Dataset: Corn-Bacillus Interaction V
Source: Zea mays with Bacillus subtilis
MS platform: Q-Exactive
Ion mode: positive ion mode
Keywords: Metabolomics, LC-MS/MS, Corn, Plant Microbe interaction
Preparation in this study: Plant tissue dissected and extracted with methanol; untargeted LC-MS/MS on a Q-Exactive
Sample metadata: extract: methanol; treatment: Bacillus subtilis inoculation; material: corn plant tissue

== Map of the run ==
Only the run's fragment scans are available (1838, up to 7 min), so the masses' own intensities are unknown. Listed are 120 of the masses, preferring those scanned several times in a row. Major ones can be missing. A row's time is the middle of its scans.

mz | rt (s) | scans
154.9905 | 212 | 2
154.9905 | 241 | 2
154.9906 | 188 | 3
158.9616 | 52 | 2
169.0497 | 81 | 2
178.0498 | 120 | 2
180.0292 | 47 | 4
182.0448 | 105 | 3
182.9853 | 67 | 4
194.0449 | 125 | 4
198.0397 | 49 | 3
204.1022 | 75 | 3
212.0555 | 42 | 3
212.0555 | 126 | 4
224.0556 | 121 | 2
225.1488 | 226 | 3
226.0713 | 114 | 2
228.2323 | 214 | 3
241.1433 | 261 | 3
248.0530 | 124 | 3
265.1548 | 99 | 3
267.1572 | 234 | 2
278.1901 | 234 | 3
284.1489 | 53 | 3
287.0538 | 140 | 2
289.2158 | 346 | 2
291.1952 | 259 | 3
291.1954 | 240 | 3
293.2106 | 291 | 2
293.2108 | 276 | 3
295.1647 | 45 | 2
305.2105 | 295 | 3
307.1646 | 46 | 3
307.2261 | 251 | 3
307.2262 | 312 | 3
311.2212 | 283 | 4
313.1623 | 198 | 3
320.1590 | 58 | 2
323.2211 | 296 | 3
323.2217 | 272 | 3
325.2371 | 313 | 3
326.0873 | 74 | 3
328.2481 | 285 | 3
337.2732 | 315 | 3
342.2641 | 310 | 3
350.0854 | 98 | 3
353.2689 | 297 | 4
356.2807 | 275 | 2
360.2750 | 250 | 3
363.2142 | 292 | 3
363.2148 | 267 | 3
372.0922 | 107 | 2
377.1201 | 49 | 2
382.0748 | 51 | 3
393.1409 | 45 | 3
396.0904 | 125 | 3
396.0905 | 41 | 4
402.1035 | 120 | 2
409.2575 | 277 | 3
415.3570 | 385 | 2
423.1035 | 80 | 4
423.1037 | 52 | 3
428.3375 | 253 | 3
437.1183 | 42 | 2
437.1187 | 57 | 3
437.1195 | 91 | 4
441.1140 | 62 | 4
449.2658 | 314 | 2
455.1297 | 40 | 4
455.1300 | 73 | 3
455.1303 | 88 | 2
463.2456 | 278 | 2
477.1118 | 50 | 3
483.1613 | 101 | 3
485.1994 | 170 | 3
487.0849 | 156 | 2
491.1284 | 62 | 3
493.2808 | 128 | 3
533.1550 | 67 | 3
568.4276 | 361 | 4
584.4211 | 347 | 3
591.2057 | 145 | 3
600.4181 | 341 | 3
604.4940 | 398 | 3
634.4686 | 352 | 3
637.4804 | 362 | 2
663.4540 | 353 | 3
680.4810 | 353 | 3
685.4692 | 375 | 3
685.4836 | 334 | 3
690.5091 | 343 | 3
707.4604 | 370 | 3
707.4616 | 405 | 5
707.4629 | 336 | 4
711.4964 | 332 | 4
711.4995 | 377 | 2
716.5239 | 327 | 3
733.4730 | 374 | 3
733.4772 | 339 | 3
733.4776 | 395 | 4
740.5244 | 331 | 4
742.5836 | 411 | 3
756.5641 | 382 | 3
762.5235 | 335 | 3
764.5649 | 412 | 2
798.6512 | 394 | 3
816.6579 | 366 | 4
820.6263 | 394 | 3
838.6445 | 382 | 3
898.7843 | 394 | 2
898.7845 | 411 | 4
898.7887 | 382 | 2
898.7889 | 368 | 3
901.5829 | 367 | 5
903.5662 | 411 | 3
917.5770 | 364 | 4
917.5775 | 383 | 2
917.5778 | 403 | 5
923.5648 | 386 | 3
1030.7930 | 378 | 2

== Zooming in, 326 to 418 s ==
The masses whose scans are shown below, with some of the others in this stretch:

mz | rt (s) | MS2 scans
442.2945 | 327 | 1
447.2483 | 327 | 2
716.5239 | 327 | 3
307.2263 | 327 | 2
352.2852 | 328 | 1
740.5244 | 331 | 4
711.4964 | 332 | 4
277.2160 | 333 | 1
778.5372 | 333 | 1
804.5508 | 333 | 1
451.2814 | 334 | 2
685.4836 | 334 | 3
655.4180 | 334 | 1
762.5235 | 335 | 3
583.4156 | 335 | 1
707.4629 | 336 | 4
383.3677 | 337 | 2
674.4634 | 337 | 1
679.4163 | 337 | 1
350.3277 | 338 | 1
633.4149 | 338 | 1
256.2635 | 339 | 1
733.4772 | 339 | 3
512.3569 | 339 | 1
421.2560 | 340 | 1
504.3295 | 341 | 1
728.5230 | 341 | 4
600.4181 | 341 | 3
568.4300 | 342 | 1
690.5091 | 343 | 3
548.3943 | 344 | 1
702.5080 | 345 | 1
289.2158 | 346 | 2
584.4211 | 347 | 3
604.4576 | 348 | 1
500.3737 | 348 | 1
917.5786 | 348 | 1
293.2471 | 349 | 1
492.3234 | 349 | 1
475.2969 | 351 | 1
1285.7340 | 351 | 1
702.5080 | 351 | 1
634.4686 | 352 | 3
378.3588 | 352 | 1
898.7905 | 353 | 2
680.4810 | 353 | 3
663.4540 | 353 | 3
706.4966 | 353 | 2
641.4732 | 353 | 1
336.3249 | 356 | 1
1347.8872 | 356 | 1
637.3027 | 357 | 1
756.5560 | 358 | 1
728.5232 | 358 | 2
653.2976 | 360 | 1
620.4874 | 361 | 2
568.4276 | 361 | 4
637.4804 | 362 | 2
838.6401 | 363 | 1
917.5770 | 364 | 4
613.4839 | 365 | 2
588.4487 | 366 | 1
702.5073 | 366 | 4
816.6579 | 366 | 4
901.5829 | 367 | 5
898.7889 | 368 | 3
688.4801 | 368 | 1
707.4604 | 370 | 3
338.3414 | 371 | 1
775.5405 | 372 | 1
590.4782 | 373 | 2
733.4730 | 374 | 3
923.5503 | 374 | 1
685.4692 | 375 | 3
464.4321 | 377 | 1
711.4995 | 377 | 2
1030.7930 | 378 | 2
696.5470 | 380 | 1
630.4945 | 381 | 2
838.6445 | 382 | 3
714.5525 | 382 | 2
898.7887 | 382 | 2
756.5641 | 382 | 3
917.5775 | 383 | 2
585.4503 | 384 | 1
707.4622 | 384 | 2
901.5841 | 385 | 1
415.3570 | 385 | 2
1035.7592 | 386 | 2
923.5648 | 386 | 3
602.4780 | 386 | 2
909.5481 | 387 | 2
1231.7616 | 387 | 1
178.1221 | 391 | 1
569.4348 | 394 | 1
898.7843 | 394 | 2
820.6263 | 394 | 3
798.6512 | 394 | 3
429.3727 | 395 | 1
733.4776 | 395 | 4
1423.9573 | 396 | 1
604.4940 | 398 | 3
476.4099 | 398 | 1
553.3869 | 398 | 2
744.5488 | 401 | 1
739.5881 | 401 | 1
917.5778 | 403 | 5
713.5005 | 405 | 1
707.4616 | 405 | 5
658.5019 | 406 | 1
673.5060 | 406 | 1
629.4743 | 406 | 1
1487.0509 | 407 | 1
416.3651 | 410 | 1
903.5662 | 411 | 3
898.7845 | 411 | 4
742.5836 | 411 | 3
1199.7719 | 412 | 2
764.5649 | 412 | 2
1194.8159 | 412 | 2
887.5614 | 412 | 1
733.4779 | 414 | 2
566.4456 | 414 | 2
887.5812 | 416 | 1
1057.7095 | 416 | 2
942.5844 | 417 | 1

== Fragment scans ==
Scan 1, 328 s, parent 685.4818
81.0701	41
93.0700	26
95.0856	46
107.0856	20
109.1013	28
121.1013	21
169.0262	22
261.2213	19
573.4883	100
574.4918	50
C38H70O8P+; most likely C38H69O8P as [M+H]+. No structure assigned. Estimated probability 0.98. Likely class: Glycerophospholipids.
Assigned peaks:
81.0701 = C6H9+
93.0700 = C7H9+
95.0856 = C7H11+
107.0856 = C8H11+
109.1013 = C8H13+
121.1013 = C9H13+
169.0262 = C4H10O5P+
261.2213 = C18H29O+
573.4883 = C37H65O4+

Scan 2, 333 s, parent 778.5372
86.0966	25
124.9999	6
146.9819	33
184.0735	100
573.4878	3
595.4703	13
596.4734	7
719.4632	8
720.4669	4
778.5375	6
Ion formula C42H78NNaO8P+; adduct and structure open. Estimated probability 0.97. Likely class: Glycerophospholipids.
Assigned peaks:
86.0966 = C5H12N+
146.9819 = C2H5NaO4P+
719.4632 = C39H69NaO8P+ loss of C3H9N
778.5375 = C42H78NNaO8P+ (precursor)

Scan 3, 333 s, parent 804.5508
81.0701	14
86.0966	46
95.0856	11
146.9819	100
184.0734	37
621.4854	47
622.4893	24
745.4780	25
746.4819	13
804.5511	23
C44H80NNaO8P+; most likely C44H80NO8P as [M+Na]+. No structure assigned. Estimated probability 0.90. Likely class: Glycerophospholipids. This scan alone may not settle the call.
Assigned peaks:
81.0701 = C6H9+
86.0966 = C5H12N+
95.0856 = C7H11+
146.9819 = C2H5NaO4P+
745.4780 = C41H71NaO8P+ loss of C3H9N
746.4819 = C41H72NaO8P+•
804.5511 = C44H80NNaO8P+ (precursor)

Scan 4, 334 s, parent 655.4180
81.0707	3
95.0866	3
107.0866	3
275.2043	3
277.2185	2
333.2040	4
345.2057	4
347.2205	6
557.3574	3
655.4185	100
Best ion formula, uncertain: C37H60NaO8+. This ion alone may not settle the call. Estimated probability 0.75.
Assigned peaks:
81.0707 = C6H9+
95.0866 = C7H11+
107.0866 = C8H11+
333.2040 = C18H30NaO4+
655.4185 = C37H60NaO8+ (precursor)

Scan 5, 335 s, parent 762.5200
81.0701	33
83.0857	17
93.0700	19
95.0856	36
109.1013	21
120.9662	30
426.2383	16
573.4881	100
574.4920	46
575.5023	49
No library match. Formula: undetermined. By mass alone: 109.1013 C8H13+, 95.0856 C7H11+, 93.0700 C7H9+, 83.0857 C6H11+, 81.0701 C6H9+.

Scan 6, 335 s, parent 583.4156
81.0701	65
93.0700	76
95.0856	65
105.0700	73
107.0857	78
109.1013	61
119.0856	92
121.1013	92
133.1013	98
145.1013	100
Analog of Astaxanthin (CC(C=CC=C(C)C=CC1C(C)C(=O)C(=O)CC1(C)C)=CC=CC=C(C)C=CC=C(C)C=CC1C(C)C(=O)C(=O)CC1(C)C); mass difference -13.9793, +H2 -O. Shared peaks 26, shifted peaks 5. That gives C40H54O3 ([M+H]+). The formula is firmer than the structure.
Assigned peaks:
81.0701 = C6H9+
93.0700 = C7H9+
95.0856 = C7H11+
105.0700 = C8H9+
107.0857 = C8H11+
109.1013 = C8H13+
119.0856 = C9H11+
121.1013 = C9H13+
133.1013 = C10H13+
145.1013 = C11H13+

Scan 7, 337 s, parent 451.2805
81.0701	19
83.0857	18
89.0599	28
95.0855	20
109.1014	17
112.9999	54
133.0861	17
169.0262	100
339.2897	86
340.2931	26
Tentatively CCCCCCCCC=CCCCCCCCC(=O)OCC(O)COP(=O)(O)OC or a related isomer (C22H43O7P, [M+H]+). Estimated probability 0.61. Likely class: Glycerophospholipids.
Assigned peaks:
81.0701 = C6H9+
83.0857 = C6H11+
89.0599 = C4H9O2+
95.0855 = C7H11+
109.1014 = C8H13+
112.9999 = CH6O4P+
133.0861 = C6H13O3+
169.0262 = C4H10O5P+
339.2897 = C21H39O3+

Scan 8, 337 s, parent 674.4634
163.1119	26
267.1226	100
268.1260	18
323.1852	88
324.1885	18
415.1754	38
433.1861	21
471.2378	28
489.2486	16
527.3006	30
[M+NH4]+ of C39H60O8, probably CC(C)(C)c1cc(CCC(=O)OCC(CO)(CO)COC(=O)CCc2cc(C(C)(C)C)c(O)c(C(C)(C)C)c2)cc(C(C)(C)C)c1O. Estimated probability 0.75. Likely class: Benzene and substituted derivatives.
Assigned peaks:
163.1119 = C11H15O+
267.1226 = C14H19O5+
323.1852 = C18H27O5+
433.1861 = C23H29O8+
489.2486 = C27H37O8+
Possible structures for C39H60O8 [M+NH4]+ (probability):
CC(C)(C)c1cc(CCC(=O)OCC(CO)(CO)COC(=O)CCc2cc(C(C)(C)C)c(O)c(C(C)(C)C)c2)cc(C(C)(C)C)c1O: 75%
none of these: 25%

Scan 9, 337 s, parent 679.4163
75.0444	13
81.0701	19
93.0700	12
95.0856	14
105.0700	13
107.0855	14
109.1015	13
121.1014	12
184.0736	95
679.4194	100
Elutes with scan 8, and together they fit one molecule, C39H60O8, as [M+NH4]+ there and [M+Na]+ here. From this scan alone: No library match. Formula: undetermined. By mass alone: 121.1014 C9H13+, 109.1015 C8H13+, 107.0855 C8H11+, 105.0700 C8H9+, 95.0856 C7H11+, 93.0700 C7H9+, 81.0701 C6H9+, 75.0444 C3H7O2+.

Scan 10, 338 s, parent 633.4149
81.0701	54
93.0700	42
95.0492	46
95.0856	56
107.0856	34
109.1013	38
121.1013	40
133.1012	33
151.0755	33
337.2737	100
Best ion formula, uncertain: C31H62NaO11+. This ion alone may not settle the call. Estimated probability 0.64.
Assigned peaks:
81.0701 = C6H9+
93.0700 = C7H9+
95.0492 = C6H7O+
95.0856 = C7H11+
107.0856 = C8H11+
109.1013 = C8H13+
121.1013 = C9H13+
133.1012 = C10H13+
151.0755 = C9H11O2+

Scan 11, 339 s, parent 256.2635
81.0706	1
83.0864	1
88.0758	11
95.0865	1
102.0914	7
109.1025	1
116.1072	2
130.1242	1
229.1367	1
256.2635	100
Likely Palmitamide, CCCCCCCCCCCCCCCC(N)=O or a close isomer (C16H33NO, [M+H]+). Estimated probability 0.77. Likely class: Fatty Acyls.
Assigned peaks:
81.0706 = C6H9+
83.0864 = C6H11+
88.0758 = C4H10NO+
95.0865 = C7H11+
102.0914 = C5H12NO+
116.1072 = C6H14NO+
256.2635 = C16H34NO+ (precursor)

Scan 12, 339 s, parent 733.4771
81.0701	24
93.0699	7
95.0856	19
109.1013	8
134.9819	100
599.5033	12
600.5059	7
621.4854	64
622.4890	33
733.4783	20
Tentatively CCCCCC=CCC=CCCCCCCCC(=O)OCC(COP(=O)(O)OC)OC(=O)CCCCCCCC=CCC=CCCCCC or a related isomer (C40H71O8P, [M+Na]+). This scan alone may not settle the call. Estimated probability 0.58.
Assigned peaks:
81.0701 = C6H9+
93.0699 = C7H9+
95.0856 = C7H11+
109.1013 = C8H13+
134.9819 = CH5NaO4P+
733.4783 = C40H71NaO8P+ (precursor)

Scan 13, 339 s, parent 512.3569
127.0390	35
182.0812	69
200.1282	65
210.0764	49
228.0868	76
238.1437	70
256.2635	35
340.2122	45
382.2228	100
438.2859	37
Best ion formula, uncertain: C28H50NO7+. Estimated probability 0.64.
Assigned peaks:
127.0390 = C6H7O3+
182.0812 = C9H12NO3+
200.1282 = C10H18NO3+
210.0764 = C10H12NO4+
228.0868 = C10H14NO5+
238.1437 = C13H20NO3+
256.2635 = C16H34NO+
340.2122 = C18H30NO5+
382.2228 = C20H32NO6+
438.2859 = C24H40NO6+ loss of C4H10O

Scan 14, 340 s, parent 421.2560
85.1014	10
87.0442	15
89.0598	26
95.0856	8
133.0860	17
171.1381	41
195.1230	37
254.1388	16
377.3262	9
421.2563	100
C22H38NaO6+; most likely C22H38O6 as [M+Na]+. No structure assigned. This ion alone may not settle the call. Estimated probability 0.83.
Assigned peaks:
85.1014 = C6H13+
87.0442 = C4H7O2+
95.0856 = C7H11+
171.1381 = C10H19O2+
195.1230 = C8H19O5+
421.2563 = C22H38NaO6+ (precursor)

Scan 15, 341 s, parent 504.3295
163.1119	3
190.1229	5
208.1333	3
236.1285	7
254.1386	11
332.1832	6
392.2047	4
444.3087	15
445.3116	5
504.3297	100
Best ion formula, uncertain: C27H47NNaO6+. Estimated probability 0.61.
Assigned peaks:
163.1119 = C11H15O+
190.1229 = C12H16NO+
208.1333 = C12H18NO2+
236.1285 = C13H18NO3+
254.1386 = C13H20NO4+
332.1832 = C17H27NNaO4+
392.2047 = C19H31NNaO6+
444.3087 = C25H43NNaO4+ loss of C2H4O2
504.3297 = C27H47NNaO6+ (precursor)

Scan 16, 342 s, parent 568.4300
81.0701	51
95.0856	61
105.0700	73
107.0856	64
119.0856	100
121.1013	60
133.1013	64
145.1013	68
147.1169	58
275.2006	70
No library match. Formula: undetermined. By mass alone: 147.1169 C11H15+, 145.1013 C11H13+, 133.1013 C10H13+, 121.1013 C9H13+, 119.0856 C9H11+, 107.0856 C8H11+, 105.0700 C8H9+, 95.0856 C7H11+, 81.0701 C6H9+.

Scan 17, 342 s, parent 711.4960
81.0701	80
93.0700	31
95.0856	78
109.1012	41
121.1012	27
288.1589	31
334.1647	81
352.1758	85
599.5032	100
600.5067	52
Tentatively CCCCCC=CCC=CCCCCCCCC(=O)OCC(COP(=O)(O)OC)OC(=O)CCCCCCCC=CCC=CCCCCC or a related isomer (C40H71O8P, [M+H]+). This scan alone may not settle the call. Estimated probability 0.53.
Assigned peaks:
81.0701 = C6H9+
93.0700 = C7H9+
95.0856 = C7H11+
109.1012 = C8H13+
121.1012 = C9H13+
599.5032 = C39H67O4+

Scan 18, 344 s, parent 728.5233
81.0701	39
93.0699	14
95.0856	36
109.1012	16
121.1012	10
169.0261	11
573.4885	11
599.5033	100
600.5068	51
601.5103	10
Likely CCCCCC=CCC=CCCCCCCCC(=O)OCC(COP(=O)(O)OC)OC(=O)CCCCCCCC=CCC=CCCCCC or a close isomer (C40H71O8P, [M+NH4]+). Estimated probability 0.72.
Assigned peaks:
81.0701 = C6H9+
93.0699 = C7H9+
95.0856 = C7H11+
109.1012 = C8H13+
121.1012 = C9H13+
169.0261 = C4H10O5P+
573.4885 = C37H65O4+
599.5033 = C39H67O4+

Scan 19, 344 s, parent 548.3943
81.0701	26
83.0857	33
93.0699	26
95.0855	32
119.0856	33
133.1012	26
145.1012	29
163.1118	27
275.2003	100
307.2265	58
Ion formula C32H54NO6+; adduct and structure open. Estimated probability 0.90.
Assigned peaks:
81.0701 = C6H9+
83.0857 = C6H11+
93.0699 = C7H9+
95.0855 = C7H11+
119.0856 = C9H11+
133.1012 = C10H13+
145.1012 = C11H13+
163.1118 = C11H15O+
275.2003 = C18H27O2+
307.2265 = C19H31O3+

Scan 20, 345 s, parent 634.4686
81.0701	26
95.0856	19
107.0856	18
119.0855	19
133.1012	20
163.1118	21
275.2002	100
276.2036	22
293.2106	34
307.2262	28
Best ion formula, uncertain: C37H64NO7+. Estimated probability 0.60.
Assigned peaks:
81.0701 = C6H9+
95.0856 = C7H11+
107.0856 = C8H11+
119.0855 = C9H11+
133.1012 = C10H13+
163.1118 = C11H15O+
275.2002 = C18H27O2+
293.2106 = C18H29O3+
307.2262 = C19H31O3+

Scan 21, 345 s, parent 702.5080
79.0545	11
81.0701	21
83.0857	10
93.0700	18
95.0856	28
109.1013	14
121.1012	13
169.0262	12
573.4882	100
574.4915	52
Best ion formula, uncertain: C38H73NO8P+. Estimated probability 0.68.
Assigned peaks:
79.0545 = C6H7+
81.0701 = C6H9+
83.0857 = C6H11+
93.0700 = C7H9+
95.0856 = C7H11+
109.1013 = C8H13+
121.1012 = C9H13+
169.0262 = C4H10O5P+
573.4882 = C37H65O4+
Possible structures for C38H69O8P [M+NH4]+ (probability):
CCC=CCC=CCC=CCCCCCCCC(=O)OC(COC(=O)CCCCCCCCCCCCCCC)COP(=O)(O)OC: 13%
none of these: 87%

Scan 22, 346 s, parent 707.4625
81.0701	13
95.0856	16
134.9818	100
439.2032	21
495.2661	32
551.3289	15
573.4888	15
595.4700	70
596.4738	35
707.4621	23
This mass peaks at the same time as that of scan 1, and the two masses fit one molecule, C38H69O8P, as [M+H]+ there and [M+Na]+ here. The ion is then C38H69NaO8P+.
Assigned peaks:
81.0701 = C6H9+
95.0856 = C7H11+
134.9818 = CH5NaO4P+
707.4621 = C38H69NaO8P+ (precursor)
Possible structures for C38H69O8P [M+Na]+ (probability):
CCC=CCC=CCC=CCCCCCCCC(=O)OC(COC(=O)CCCCCCCCCCCCCCC)COP(=O)(O)OC: 12%
CCCC=CCC=CCCCCCCCC(=O)OC(COC(=O)CCCCCCCC=CCCCCCCCC)COP(=O)(O)OC: 4%
CCC=CCC=CCC=CCCCCCCCCCC(=O)OC(COC(=O)CCCCCCCCCCCCC)COP(=O)(O)OC: 4%
none of these: 80%

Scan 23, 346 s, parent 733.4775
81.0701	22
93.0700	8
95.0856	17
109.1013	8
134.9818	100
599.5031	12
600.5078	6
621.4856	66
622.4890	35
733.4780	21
Tentatively CCCCCC=CCC=CCCCCCCCC(=O)OCC(COP(=O)(O)OC)OC(=O)CCCCCCCC=CCC=CCCCCC or a related isomer (C40H71O8P, [M+Na]+). Estimated probability 0.61.
Assigned peaks:
81.0701 = C6H9+
93.0700 = C7H9+
95.0856 = C7H11+
109.1013 = C8H13+
134.9818 = CH5NaO4P+
733.4780 = C40H71NaO8P+ (precursor)

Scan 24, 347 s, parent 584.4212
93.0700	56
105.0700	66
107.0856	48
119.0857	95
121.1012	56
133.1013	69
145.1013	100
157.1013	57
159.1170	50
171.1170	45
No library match. Formula: undetermined. By mass alone: 171.1170 C13H15+, 159.1170 C12H15+, 157.1013 C12H13+, 145.1013 C11H13+, 133.1013 C10H13+, 121.1012 C9H13+, 119.0857 C9H11+, 107.0856 C8H11+, 105.0700 C8H9+, 93.0700 C7H9+.

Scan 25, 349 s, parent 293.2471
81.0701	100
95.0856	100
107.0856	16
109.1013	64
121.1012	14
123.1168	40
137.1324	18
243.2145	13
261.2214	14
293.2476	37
Tentatively the lipid FA 18:3 methyl ester (C19H32O2, [M+H]+). Estimated probability 0.54.
Assigned peaks:
81.0701 = C6H9+
95.0856 = C7H11+
107.0856 = C8H11+
109.1013 = C8H13+
121.1012 = C9H13+
123.1168 = C9H15+
137.1324 = C10H17+
261.2214 = C18H29O+ loss of CH4O
293.2476 = C19H33O2+ (precursor)

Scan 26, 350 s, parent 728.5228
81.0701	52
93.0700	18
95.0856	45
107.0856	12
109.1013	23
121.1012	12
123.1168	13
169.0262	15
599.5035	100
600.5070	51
Likely CCCCCC=CCC=CCCCCCCCC(=O)OCC(COP(=O)(O)OC)OC(=O)CCCCCCCC=CCC=CCCCCC or a close isomer (C40H71O8P, [M+NH4]+). Estimated probability 0.72.
Assigned peaks:
81.0701 = C6H9+
93.0700 = C7H9+
95.0856 = C7H11+
107.0856 = C8H11+
109.1013 = C8H13+
121.1012 = C9H13+
123.1168 = C9H15+
169.0262 = C4H10O5P+
599.5035 = C39H67O4+

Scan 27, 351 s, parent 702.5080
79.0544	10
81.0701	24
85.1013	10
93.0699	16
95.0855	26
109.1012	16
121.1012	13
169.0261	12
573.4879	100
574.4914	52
Best ion formula, uncertain: C38H73NO8P+. Estimated probability 0.68.
Assigned peaks:
79.0544 = C6H7+
81.0701 = C6H9+
85.1013 = C6H13+
93.0699 = C7H9+
95.0855 = C7H11+
109.1012 = C8H13+
121.1012 = C9H13+
169.0261 = C4H10O5P+
573.4879 = C37H65O4+
Possible structures for C38H69O8P [M+NH4]+ (probability):
CCC=CCC=CCC=CCCCCCCCC(=O)OC(COC(=O)CCCCCCCCCCCCCCC)COP(=O)(O)OC: 13%
none of these: 87%

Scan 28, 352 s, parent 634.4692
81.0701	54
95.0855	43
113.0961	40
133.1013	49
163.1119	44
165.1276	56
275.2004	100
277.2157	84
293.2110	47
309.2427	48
Best ion formula, uncertain: C37H64NO7+. Estimated probability 0.60.
Assigned peaks:
81.0701 = C6H9+
95.0855 = C7H11+
113.0961 = C7H13O+
133.1013 = C10H13+
163.1119 = C11H15O+
165.1276 = C11H17O+
275.2004 = C18H27O2+
277.2157 = C18H29O2+
293.2110 = C18H29O3+
309.2427 = C19H33O3+

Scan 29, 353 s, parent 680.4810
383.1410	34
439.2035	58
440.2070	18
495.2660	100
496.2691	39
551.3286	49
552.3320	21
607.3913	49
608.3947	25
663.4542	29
[M+NH4]+ of C42H63O4P, probably Tris(2,4-di-tert-butylphenyl)phosphate, CC(C)(C)c1ccc(OP(=O)(Oc2ccc(C(C)(C)C)cc2C(C)(C)C)Oc2ccc(C(C)(C)C)cc2C(C)(C)C)c(C(C)(C)C)c1. Estimated probability 0.86. Likely class: Organic phosphoric acids and derivatives.
Assigned peaks:
383.1410 = C22H24O4P+
439.2035 = C26H32O4P+
495.2660 = C30H40O4P+
551.3286 = C34H48O4P+
607.3913 = C38H56O4P+ loss of C4H11N
663.4542 = C42H64O4P+ loss of NH3
Possible structures for C42H63O4P [M+NH4]+ (probability):
Tris(2,4-di-tert-butylphenyl)phosphate, CC(C)(C)c1ccc(OP(=O)(Oc2ccc(C(C)(C)C)cc2C(C)(C)C)Oc2ccc(C(C)(C)C)cc2C(C)(C)C)c(C(C)(C)C)c1: 86%
none of these: 14%

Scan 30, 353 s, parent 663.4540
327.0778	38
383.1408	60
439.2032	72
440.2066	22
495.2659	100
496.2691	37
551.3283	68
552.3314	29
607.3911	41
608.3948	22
Comes out with scan 29, and together they fit one molecule, C42H63O4P, as [M+NH4]+ there and [M+H]+ here. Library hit: Tris(2,4-di-tert-butylphenyl)phosphate; C42H63O4P; [M+H]+; c1cc(C(C)(C)C)cc(C(C)(C)C)c1OP(=O)(Oc1ccc(C(C)(C)C)cc1C(C)(C)C)Oc1ccc(C(C)(C)C)cc1C(C)(C)C. Belongs to Organic acids and derivatives / Organic phosphoric acids and derivatives.
Assigned peaks:
327.0778 = C18H16O4P+
383.1408 = C22H24O4P+
439.2032 = C26H32O4P+
495.2659 = C30H40O4P+
551.3283 = C34H48O4P+
607.3911 = C38H56O4P+ loss of C4H8

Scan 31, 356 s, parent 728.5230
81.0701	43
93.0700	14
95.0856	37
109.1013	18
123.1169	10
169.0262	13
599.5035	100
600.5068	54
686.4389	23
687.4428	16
Likely CCCCCC=CCC=CCCCCCCCC(=O)OCC(COP(=O)(O)OC)OC(=O)CCCCCCCC=CCC=CCCCCC or a close isomer (C40H71O8P, [M+NH4]+). Estimated probability 0.71.
Assigned peaks:
81.0701 = C6H9+
93.0700 = C7H9+
95.0856 = C7H11+
109.1013 = C8H13+
123.1169 = C9H15+
169.0262 = C4H10O5P+
599.5035 = C39H67O4+

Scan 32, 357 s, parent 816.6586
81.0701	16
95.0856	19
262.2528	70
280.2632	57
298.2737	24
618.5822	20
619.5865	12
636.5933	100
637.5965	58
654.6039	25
C46H90NO10+; most likely C46H89NO10 as [M+H]+. No structure assigned. Estimated probability 0.85.
Assigned peaks:
81.0701 = C6H9+
95.0856 = C7H11+
262.2528 = C18H32N+
280.2632 = C18H34NO+
298.2737 = C18H36NO2+
618.5822 = C40H76NO3+
636.5933 = C40H78NO4+
654.6039 = C40H80NO5+

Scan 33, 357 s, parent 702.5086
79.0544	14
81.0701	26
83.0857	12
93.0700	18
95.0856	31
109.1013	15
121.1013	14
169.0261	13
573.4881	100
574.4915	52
Best ion formula, uncertain: C38H73NO8P+. Estimated probability 0.68.
Assigned peaks:
79.0544 = C6H7+
81.0701 = C6H9+
83.0857 = C6H11+
93.0700 = C7H9+
95.0856 = C7H11+
109.1013 = C8H13+
121.1013 = C9H13+
169.0261 = C4H10O5P+
573.4881 = C37H65O4+
Possible structures for C38H69O8P [M+NH4]+ (probability):
CCC=CCC=CCC=CCCCCCCCC(=O)OC(COC(=O)CCCCCCCCCCCCCCC)COP(=O)(O)OC: 13%
none of these: 87%

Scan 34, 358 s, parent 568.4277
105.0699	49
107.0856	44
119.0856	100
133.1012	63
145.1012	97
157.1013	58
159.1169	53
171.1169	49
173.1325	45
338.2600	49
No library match. Formula: undetermined. By mass alone: 173.1325 C13H17+, 171.1169 C13H15+, 159.1169 C12H15+, 157.1013 C12H13+, 145.1012 C11H13+, 133.1012 C10H13+, 119.0856 C9H11+, 107.0856 C8H11+, 105.0699 C8H9+.

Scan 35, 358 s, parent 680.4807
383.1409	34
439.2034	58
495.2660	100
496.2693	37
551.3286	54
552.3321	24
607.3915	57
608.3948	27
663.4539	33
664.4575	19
[M+NH4]+ of C42H63O4P, probably Tris(2,4-di-tert-butylphenyl)phosphate, CC(C)(C)c1ccc(OP(=O)(Oc2ccc(C(C)(C)C)cc2C(C)(C)C)Oc2ccc(C(C)(C)C)cc2C(C)(C)C)c(C(C)(C)C)c1. Estimated probability 0.86. Likely class: Organic phosphoric acids and derivatives.
Assigned peaks:
383.1409 = C22H24O4P+
439.2034 = C26H32O4P+
495.2660 = C30H40O4P+
551.3286 = C34H48O4P+
607.3915 = C38H56O4P+ loss of C4H11N
663.4539 = C42H64O4P+ loss of NH3
Possible structures for C42H63O4P [M+NH4]+ (probability):
Tris(2,4-di-tert-butylphenyl)phosphate, CC(C)(C)c1ccc(OP(=O)(Oc2ccc(C(C)(C)C)cc2C(C)(C)C)Oc2ccc(C(C)(C)C)cc2C(C)(C)C)c(C(C)(C)C)c1: 86%
none of these: 14%

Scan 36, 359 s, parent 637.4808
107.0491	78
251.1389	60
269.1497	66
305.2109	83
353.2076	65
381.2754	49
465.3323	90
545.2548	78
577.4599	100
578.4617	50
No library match. Formula: undetermined. Mass differences fit C2H4O2 to 577.4599.

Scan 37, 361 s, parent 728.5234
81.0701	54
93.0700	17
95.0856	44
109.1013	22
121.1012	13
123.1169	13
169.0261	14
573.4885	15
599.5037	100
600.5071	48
Likely CCCCCC=CCC=CCCCCCCCC(=O)OCC(COP(=O)(O)OC)OC(=O)CCCCCCCC=CCC=CCCCCC or a close isomer (C40H71O8P, [M+NH4]+). Estimated probability 0.72.
Assigned peaks:
81.0701 = C6H9+
93.0700 = C7H9+
95.0856 = C7H11+
109.1013 = C8H13+
121.1012 = C9H13+
123.1169 = C9H15+
169.0261 = C4H10O5P+
573.4885 = C37H65O4+
599.5037 = C39H67O4+

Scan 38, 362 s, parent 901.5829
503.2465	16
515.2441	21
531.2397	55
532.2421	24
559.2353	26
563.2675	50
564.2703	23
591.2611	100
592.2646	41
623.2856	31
C56H77N4O6+; most likely C56H76N4O6 as [M+H]+. No structure assigned. Estimated probability 0.74.
Assigned peaks:
503.2465 = C32H31N4O2+
531.2397 = C33H31N4O3+
559.2353 = C34H31N4O4+
563.2675 = C34H35N4O4+
591.2611 = C35H35N4O5+
623.2856 = C36H39N4O6+
Possible structures for C56H76N4O6 [M+H]+ (probability):
C=CC1=C(C)C2=NC1=CC1=NC(=CC3=C(C)C4=C(O)C(OC)(C(=O)OC)C(=C5NC(=C2)C(C)C5CCC(=O)OCC=C(C)CCCC(C)CCCC(C)CCCC(C)C)C4=N3)C(CC)=C1C: 19%
none of these: 81%

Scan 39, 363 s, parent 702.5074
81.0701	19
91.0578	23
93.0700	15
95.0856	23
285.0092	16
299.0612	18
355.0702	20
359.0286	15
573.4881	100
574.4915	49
C38H73NO8P+; most likely C38H69O8P as [M+NH4]+. No structure assigned. Estimated probability 0.93. Likely class: Glycerophospholipids.
Assigned peaks:
81.0701 = C6H9+
93.0700 = C7H9+
95.0856 = C7H11+
573.4881 = C37H65O4+
Possible structures for C38H69O8P [M+NH4]+ (probability):
CCC=CCC=CCC=CCCCCCCCC(=O)OC(COC(=O)CCCCCCCCCCCCCCC)COP(=O)(O)OC: 23%
CCCC=CCCCCCCCC(=O)OCC(COP(=O)(O)OC)OC(=O)CCCCCCCCCC=CCC=CCCCCCC: 4%
CCCCC=CCCCCCCCC(=O)OCC(COP(=O)(O)OC)OC(=O)CCCCCCCCCC=CCC=CCCCCC: 4%
none of these: 69%

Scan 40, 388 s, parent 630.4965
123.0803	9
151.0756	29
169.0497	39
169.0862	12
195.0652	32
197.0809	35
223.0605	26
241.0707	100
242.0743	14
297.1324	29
C35H68NO8+; most likely C35H64O8 as [M+NH4]+. No structure assigned. Estimated probability 0.80.
Assigned peaks:
123.0803 = C8H11O+
151.0756 = C9H11O2+
169.0497 = C8H9O4+
169.0862 = C9H13O3+
195.0652 = C10H11O4+
197.0809 = C10H13O4+
223.0605 = C11H11O5+
241.0707 = C11H13O6+
297.1324 = C15H21O6+

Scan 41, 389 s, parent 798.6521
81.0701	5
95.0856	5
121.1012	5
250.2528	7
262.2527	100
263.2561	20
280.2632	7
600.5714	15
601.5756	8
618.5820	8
Tentatively the lipid HexCer 40:2;O3 (C46H87NO9, [M+H]+). Estimated probability 0.51.
Assigned peaks:
81.0701 = C6H9+
95.0856 = C7H11+
121.1012 = C9H13+
250.2528 = C17H32N+
262.2527 = C18H32N+
280.2632 = C18H34NO+
600.5714 = C40H74NO2+
601.5756 = C37H77O5+
618.5820 = C40H76NO3+

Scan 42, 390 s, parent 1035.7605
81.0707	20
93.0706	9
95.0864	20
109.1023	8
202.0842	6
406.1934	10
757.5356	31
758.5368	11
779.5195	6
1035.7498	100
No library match. Formula: undetermined. By mass alone: 95.0864 C7H11+, 93.0706 C7H9+, 81.0707 C6H9+.

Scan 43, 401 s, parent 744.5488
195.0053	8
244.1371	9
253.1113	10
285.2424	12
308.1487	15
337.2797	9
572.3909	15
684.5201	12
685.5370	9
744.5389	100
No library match. Formula: undetermined.

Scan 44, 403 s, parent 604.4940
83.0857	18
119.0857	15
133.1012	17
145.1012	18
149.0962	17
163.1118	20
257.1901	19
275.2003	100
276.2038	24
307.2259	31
C37H66NO5+; most likely C37H62O5 as [M+NH4]+. No structure assigned. This scan alone may not settle the call. Estimated probability 0.71.
Assigned peaks:
83.0857 = C6H11+
119.0857 = C9H11+
133.1012 = C10H13+
145.1012 = C11H13+
149.0962 = C10H13O+
163.1118 = C11H15O+
257.1901 = C18H25O+
275.2003 = C18H27O2+
307.2259 = C19H31O3+

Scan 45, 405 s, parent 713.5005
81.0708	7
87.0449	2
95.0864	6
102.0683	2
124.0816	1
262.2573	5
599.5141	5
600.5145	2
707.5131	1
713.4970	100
Best ion formula, uncertain: C38H73NaO8P+. What was isolated is the M+2 isotope of that ion.

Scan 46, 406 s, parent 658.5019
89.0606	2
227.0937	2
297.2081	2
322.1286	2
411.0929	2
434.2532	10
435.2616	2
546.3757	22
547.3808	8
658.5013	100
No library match. Formula candidates: C40H68NO6+, score 0.18. By mass alone: 89.0606 C4H9O2+.

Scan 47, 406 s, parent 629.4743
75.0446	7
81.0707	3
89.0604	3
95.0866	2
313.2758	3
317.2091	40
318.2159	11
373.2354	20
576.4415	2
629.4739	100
Best ion formula, uncertain: C37H66NaO6+.
Assigned peaks:
75.0446 = C3H7O2+
81.0707 = C6H9+
95.0866 = C7H11+
313.2758 = C19H37O3+
317.2091 = C18H30NaO3+
373.2354 = C21H34NaO4+
629.4739 = C37H66NaO6+ (precursor)

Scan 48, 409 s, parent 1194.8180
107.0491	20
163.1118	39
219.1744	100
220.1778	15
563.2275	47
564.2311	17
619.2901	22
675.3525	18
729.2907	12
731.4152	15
[M+NH4]+ of C73H108O12, probably Antioxidant 1010, CC(C)(C)c1cc(CCC(=O)OCC(COC(=O)CCc2cc(C(C)(C)C)c(O)c(C(C)(C)C)c2)(COC(=O)CCc2cc(C(C)(C)C)c(O)c(C(C)(C)C)c2)COC(=O)CCc2cc(C(C)(C)C)c(O)c(C(C)(C)C)c2)cc(C(C)(C)C)c1O. Estimated probability 0.84.
Assigned peaks:
107.0491 = C7H7O+ hydroxybenzyl
163.1118 = C11H15O+
219.1744 = C15H23O+ (piece *Cc1cc(C(C)(C)C)c(O)c(C(C)(C)C)c1)
675.3525 = C40H51O9+
729.2907 = C41H45O12+
731.4152 = C44H59O9+
Possible structures for C73H108O12 [M+NH4]+ (probability):
Antioxidant 1010, CC(C)(C)c1cc(CCC(=O)OCC(COC(=O)CCc2cc(C(C)(C)C)c(O)c(C(C)(C)C)c2)(COC(=O)CCc2cc(C(C)(C)C)c(O)c(C(C)(C)C)c2)COC(=O)CCc2cc(C(C)(C)C)c(O)c(C(C)(C)C)c2)cc(C(C)(C)C)c1O: 84%
none of these: 16%

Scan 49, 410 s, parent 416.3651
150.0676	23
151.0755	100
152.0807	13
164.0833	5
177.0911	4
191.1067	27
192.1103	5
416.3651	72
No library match. Formula candidates: C24H51NO2P+, score 0.10.

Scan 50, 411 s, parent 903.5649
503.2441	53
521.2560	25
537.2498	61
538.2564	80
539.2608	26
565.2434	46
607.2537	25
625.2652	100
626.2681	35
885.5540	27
C55H75N4O7+; most likely C55H74N4O7 as [M+H]+. No structure assigned. Estimated probability 0.72. Likely class: Tetrapyrroles and derivatives. This scan alone may not settle the call.
Assigned peaks:
537.2498 = C32H33N4O4+
565.2434 = C33H33N4O5+
607.2537 = C35H35N4O6+
625.2652 = C35H37N4O7+
885.5540 = C55H73N4O6+ loss of H2O
Possible structures for C55H74N4O7 [M+H]+ (probability):
C=Cc1c(C)c2cc3nc(c4c5nc(cc6[nH]c(cc1[nH]2)c(C)c6CC)C(C)=C5C(=O)OC4(O)C(=O)OC)C(CCC(=O)OCC=C(C)CCCC(C)CCCC(C)CCCC(C)C)C3C: 9%
CCC1=C(C)C2=NC1=CC1=C(C)C3=C(O)C(O)(C(=O)OC)C(=C4NC(=CC5=NC(=C2)C(C(C)=O)=C5C)C(C)C4CCC(=O)OCC=C(C)CCCC(C)CCCC(C)CCCC(C)C)C3=N1: 5%
none of these: 86%

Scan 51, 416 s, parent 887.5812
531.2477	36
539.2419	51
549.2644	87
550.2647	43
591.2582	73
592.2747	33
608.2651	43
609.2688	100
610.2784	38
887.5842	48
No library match. Formula: undetermined.

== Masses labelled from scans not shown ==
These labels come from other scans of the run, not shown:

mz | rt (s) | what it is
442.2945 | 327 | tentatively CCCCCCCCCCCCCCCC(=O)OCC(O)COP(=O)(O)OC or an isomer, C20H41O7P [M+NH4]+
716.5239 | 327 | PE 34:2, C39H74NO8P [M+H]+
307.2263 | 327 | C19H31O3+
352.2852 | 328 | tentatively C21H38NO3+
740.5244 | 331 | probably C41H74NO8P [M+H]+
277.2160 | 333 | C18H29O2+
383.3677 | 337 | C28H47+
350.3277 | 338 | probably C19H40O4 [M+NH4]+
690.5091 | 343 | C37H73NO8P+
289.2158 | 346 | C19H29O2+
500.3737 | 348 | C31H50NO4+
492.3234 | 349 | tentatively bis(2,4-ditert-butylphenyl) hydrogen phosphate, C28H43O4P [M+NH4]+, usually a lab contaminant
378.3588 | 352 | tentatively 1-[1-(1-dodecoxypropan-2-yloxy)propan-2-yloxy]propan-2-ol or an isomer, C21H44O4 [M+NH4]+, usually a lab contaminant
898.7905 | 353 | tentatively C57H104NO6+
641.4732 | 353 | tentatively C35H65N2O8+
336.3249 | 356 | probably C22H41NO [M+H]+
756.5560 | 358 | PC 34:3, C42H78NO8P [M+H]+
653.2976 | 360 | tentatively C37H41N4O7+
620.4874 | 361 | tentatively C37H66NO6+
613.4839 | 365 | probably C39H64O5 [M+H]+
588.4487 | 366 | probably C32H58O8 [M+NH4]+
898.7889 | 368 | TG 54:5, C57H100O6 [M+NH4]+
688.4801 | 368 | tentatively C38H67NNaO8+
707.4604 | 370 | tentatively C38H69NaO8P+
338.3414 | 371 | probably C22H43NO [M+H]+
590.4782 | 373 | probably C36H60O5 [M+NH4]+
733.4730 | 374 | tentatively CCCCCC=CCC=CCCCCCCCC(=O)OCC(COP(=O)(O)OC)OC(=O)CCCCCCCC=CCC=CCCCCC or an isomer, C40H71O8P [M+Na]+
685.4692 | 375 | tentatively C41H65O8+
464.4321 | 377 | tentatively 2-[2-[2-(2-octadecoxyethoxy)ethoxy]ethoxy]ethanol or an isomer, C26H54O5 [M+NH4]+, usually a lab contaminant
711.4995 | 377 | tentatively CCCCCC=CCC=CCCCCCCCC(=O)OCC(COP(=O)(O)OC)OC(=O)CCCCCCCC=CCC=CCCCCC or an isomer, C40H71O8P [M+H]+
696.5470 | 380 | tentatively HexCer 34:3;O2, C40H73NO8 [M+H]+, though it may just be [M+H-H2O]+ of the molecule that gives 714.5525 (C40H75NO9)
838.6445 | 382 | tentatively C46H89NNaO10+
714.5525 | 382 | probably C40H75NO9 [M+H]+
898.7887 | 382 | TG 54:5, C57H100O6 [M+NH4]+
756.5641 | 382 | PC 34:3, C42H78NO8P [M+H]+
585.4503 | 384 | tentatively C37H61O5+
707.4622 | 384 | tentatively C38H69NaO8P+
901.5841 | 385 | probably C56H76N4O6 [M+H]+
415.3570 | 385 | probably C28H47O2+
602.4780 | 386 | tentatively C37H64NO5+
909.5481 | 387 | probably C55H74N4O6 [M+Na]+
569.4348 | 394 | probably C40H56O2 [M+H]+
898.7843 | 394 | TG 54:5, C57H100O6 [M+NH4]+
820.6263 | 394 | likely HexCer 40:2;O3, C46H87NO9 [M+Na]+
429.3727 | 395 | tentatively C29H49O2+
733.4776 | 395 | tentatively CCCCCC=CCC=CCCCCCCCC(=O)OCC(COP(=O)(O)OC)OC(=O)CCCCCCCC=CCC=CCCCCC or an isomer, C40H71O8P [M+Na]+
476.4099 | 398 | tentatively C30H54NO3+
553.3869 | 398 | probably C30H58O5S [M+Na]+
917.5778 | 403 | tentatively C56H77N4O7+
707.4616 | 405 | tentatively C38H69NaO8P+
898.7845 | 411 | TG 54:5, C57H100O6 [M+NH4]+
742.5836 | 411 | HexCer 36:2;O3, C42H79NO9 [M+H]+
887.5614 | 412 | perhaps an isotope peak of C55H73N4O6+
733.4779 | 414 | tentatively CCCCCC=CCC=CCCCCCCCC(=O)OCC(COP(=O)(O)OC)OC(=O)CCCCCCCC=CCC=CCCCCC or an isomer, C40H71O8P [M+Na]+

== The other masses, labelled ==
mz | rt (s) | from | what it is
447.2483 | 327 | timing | probably [M+Na]+ of the molecule that gives 442.2945 (tentatively CCCCCCCCCCCCCCCC(=O)OCC(O)COP(=O)(O)OC or an isomer)
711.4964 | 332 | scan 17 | tentatively CCCCCC=CCC=CCCCCCCCC(=O)OCC(COP(=O)(O)OC)OC(=O)CCCCCCCC=CCC=CCCCCC or an isomer, C40H71O8P [M+H]+
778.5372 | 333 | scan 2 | C42H78NNaO8P+
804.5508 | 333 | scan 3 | probably C44H80NO8P [M+Na]+
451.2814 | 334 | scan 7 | tentatively CCCCCCCCC=CCCCCCCCC(=O)OCC(O)COP(=O)(O)OC or an isomer, C22H43O7P [M+H]+
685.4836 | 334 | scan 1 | probably C38H69O8P [M+H]+
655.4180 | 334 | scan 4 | tentatively C37H60NaO8+
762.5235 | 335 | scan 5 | unknown
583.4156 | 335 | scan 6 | probably C40H54O3 [M+H]+
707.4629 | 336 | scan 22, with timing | probably [M+Na]+ of the molecule that gives 685.4836 (C38H69O8P)
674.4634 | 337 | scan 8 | likely CC(C)(C)c1cc(CCC(=O)OCC(CO)(CO)COC(=O)CCc2cc(C(C)(C)C)c(O)c(C(C)(C)C)c2)cc(C(C)(C)C)c1O, C39H60O8 [M+NH4]+, usually a lab contaminant
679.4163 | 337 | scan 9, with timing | probably [M+Na]+ of the molecule that gives 674.4634 (C39H60O8), usually a lab contaminant
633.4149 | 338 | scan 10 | tentatively C31H62NaO11+
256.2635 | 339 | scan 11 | likely Palmitamide or an isomer, C16H33NO [M+H]+, usually a lab contaminant
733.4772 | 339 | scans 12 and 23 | tentatively CCCCCC=CCC=CCCCCCCCC(=O)OCC(COP(=O)(O)OC)OC(=O)CCCCCCCC=CCC=CCCCCC or an isomer, C40H71O8P [M+Na]+
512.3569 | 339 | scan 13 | tentatively C28H50NO7+
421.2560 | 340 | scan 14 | probably C22H38O6 [M+Na]+
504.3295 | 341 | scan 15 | tentatively C27H47NNaO6+
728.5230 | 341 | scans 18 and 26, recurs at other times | likely CCCCCC=CCC=CCCCCCCCC(=O)OCC(COP(=O)(O)OC)OC(=O)CCCCCCCC=CCC=CCCCCC or an isomer, C40H71O8P [M+NH4]+ (perhaps background, or a peak's tail)
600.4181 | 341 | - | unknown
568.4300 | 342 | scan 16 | unknown
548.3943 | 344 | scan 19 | C32H54NO6+
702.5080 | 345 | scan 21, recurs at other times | tentatively C38H73NO8P+ (perhaps background, or a peak's tail)
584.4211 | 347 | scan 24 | unknown
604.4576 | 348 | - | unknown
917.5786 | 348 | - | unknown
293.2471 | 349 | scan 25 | tentatively FA 18:3 methyl ester, C19H32O2 [M+H]+
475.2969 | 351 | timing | probably [M+H]+ of the molecule that gives 492.3234 (C28H43O4P), usually a lab contaminant
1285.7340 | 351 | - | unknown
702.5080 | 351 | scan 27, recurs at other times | tentatively C38H73NO8P+ (perhaps background, or a peak's tail)
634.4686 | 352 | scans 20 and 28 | tentatively C37H64NO7+
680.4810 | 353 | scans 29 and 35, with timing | probably [M+NH4]+ of the molecule that gives 663.4540 (putatively Tris(2,4-di-tert-butylphenyl)phosphate), usually a lab contaminant
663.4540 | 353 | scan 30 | putatively Tris(2,4-di-tert-butylphenyl)phosphate, C42H63O4P [M+H]+, usually a lab contaminant
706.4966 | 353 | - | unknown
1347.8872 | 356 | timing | probably [2M+Na]+ of the molecule that gives 663.4540 (putatively Tris(2,4-di-tert-butylphenyl)phosphate), usually a lab contaminant
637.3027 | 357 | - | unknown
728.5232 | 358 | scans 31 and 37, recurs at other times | likely CCCCCC=CCC=CCCCCCCCC(=O)OCC(COP(=O)(O)OC)OC(=O)CCCCCCCC=CCC=CCCCCC or an isomer, C40H71O8P [M+NH4]+ (perhaps background, or a peak's tail)
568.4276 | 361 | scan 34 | unknown
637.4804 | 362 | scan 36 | unknown
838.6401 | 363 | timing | probably [M+Na]+ of the molecule that gives 816.6579 (C46H89NO10)
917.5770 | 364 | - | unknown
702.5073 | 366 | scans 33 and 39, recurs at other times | probably C38H69O8P [M+NH4]+ (perhaps background, or a peak's tail)
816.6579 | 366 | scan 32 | probably C46H89NO10 [M+H]+
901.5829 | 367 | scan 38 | probably C56H76N4O6 [M+H]+
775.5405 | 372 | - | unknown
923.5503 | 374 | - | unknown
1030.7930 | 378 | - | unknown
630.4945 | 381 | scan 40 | probably C35H64O8 [M+NH4]+
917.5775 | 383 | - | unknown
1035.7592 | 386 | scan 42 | unknown
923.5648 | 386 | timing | probably [M+Na]+ of the molecule that gives 901.5841 (C56H76N4O6)
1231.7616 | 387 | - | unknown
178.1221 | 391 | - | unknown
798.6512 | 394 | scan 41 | tentatively HexCer 40:2;O3, C46H87NO9 [M+H]+
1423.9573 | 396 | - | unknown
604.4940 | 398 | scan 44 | probably C37H62O5 [M+NH4]+
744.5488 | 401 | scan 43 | unknown
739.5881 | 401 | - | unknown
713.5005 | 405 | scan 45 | perhaps an isotope peak of C38H73NaO8P+
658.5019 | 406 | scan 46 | unknown
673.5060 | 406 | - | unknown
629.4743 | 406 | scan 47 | tentatively C37H66NaO6+
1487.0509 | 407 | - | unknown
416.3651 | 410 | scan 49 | unknown
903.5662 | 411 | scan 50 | probably C55H74N4O7 [M+H]+
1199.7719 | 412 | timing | probably [M+Na]+ of the molecule that gives 1194.8159 (likely Antioxidant 1010), usually a lab contaminant
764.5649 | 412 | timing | probably [M+Na]+ of the molecule that gives 742.5836 (HexCer 36:2;O3)
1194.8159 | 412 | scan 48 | likely Antioxidant 1010, C73H108O12 [M+NH4]+, usually a lab contaminant
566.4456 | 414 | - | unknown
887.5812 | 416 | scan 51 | unknown
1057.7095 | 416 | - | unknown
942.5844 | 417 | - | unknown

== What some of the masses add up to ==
- At 327 s, 2 masses probably come from one molecule, tentatively CCCCCCCCCCCCCCCC(=O)OCC(O)COP(=O)(O)OC or an isomer (C20H41O7P): 442.2945 [M+NH4]+ and 447.2483 [M+Na]+.
- At 334 s, 2 masses probably come from one molecule, C38H69O8P: 685.4836 [M+H]+ and 707.4629 [M+Na]+.
- At 337 s, 2 masses probably come from one molecule, likely CC(C)(C)c1cc(CCC(=O)OCC(CO)(CO)COC(=O)CCc2cc(C(C)(C)C)c(O)c(C(C)(C)C)c2)cc(C(C)(C)C)c1O (C39H60O8), usually a lab contaminant: 674.4634 [M+NH4]+ and 679.4163 [M+Na]+.
- At 349 s, 2 masses probably come from one molecule, tentatively bis(2,4-ditert-butylphenyl) hydrogen phosphate (C28H43O4P), usually a lab contaminant: 492.3234 [M+NH4]+ and 475.2969 [M+H]+.
- At 353 s, 3 masses probably come from one molecule, putatively Tris(2,4-di-tert-butylphenyl)phosphate (C42H63O4P), usually a lab contaminant: 663.4540 [M+H]+, 680.4810 [M+NH4]+ and 1347.8872 [2M+Na]+.
- At 366 s, 2 masses probably come from one molecule, C46H89NO10: 816.6579 [M+H]+ and 838.6401 [M+Na]+.
- At 385 s, 2 masses probably come from one molecule, C56H76N4O6: 901.5841 [M+H]+ and 923.5648 [M+Na]+.
- At 411 s, 2 masses probably come from one molecule, HexCer 36:2;O3 (C42H79NO9): 742.5836 [M+H]+ and 764.5649 [M+Na]+.
- At 412 s, 2 masses probably come from one molecule, likely Antioxidant 1010 (C73H108O12), usually a lab contaminant: 1194.8159 [M+NH4]+ and 1199.7719 [M+Na]+.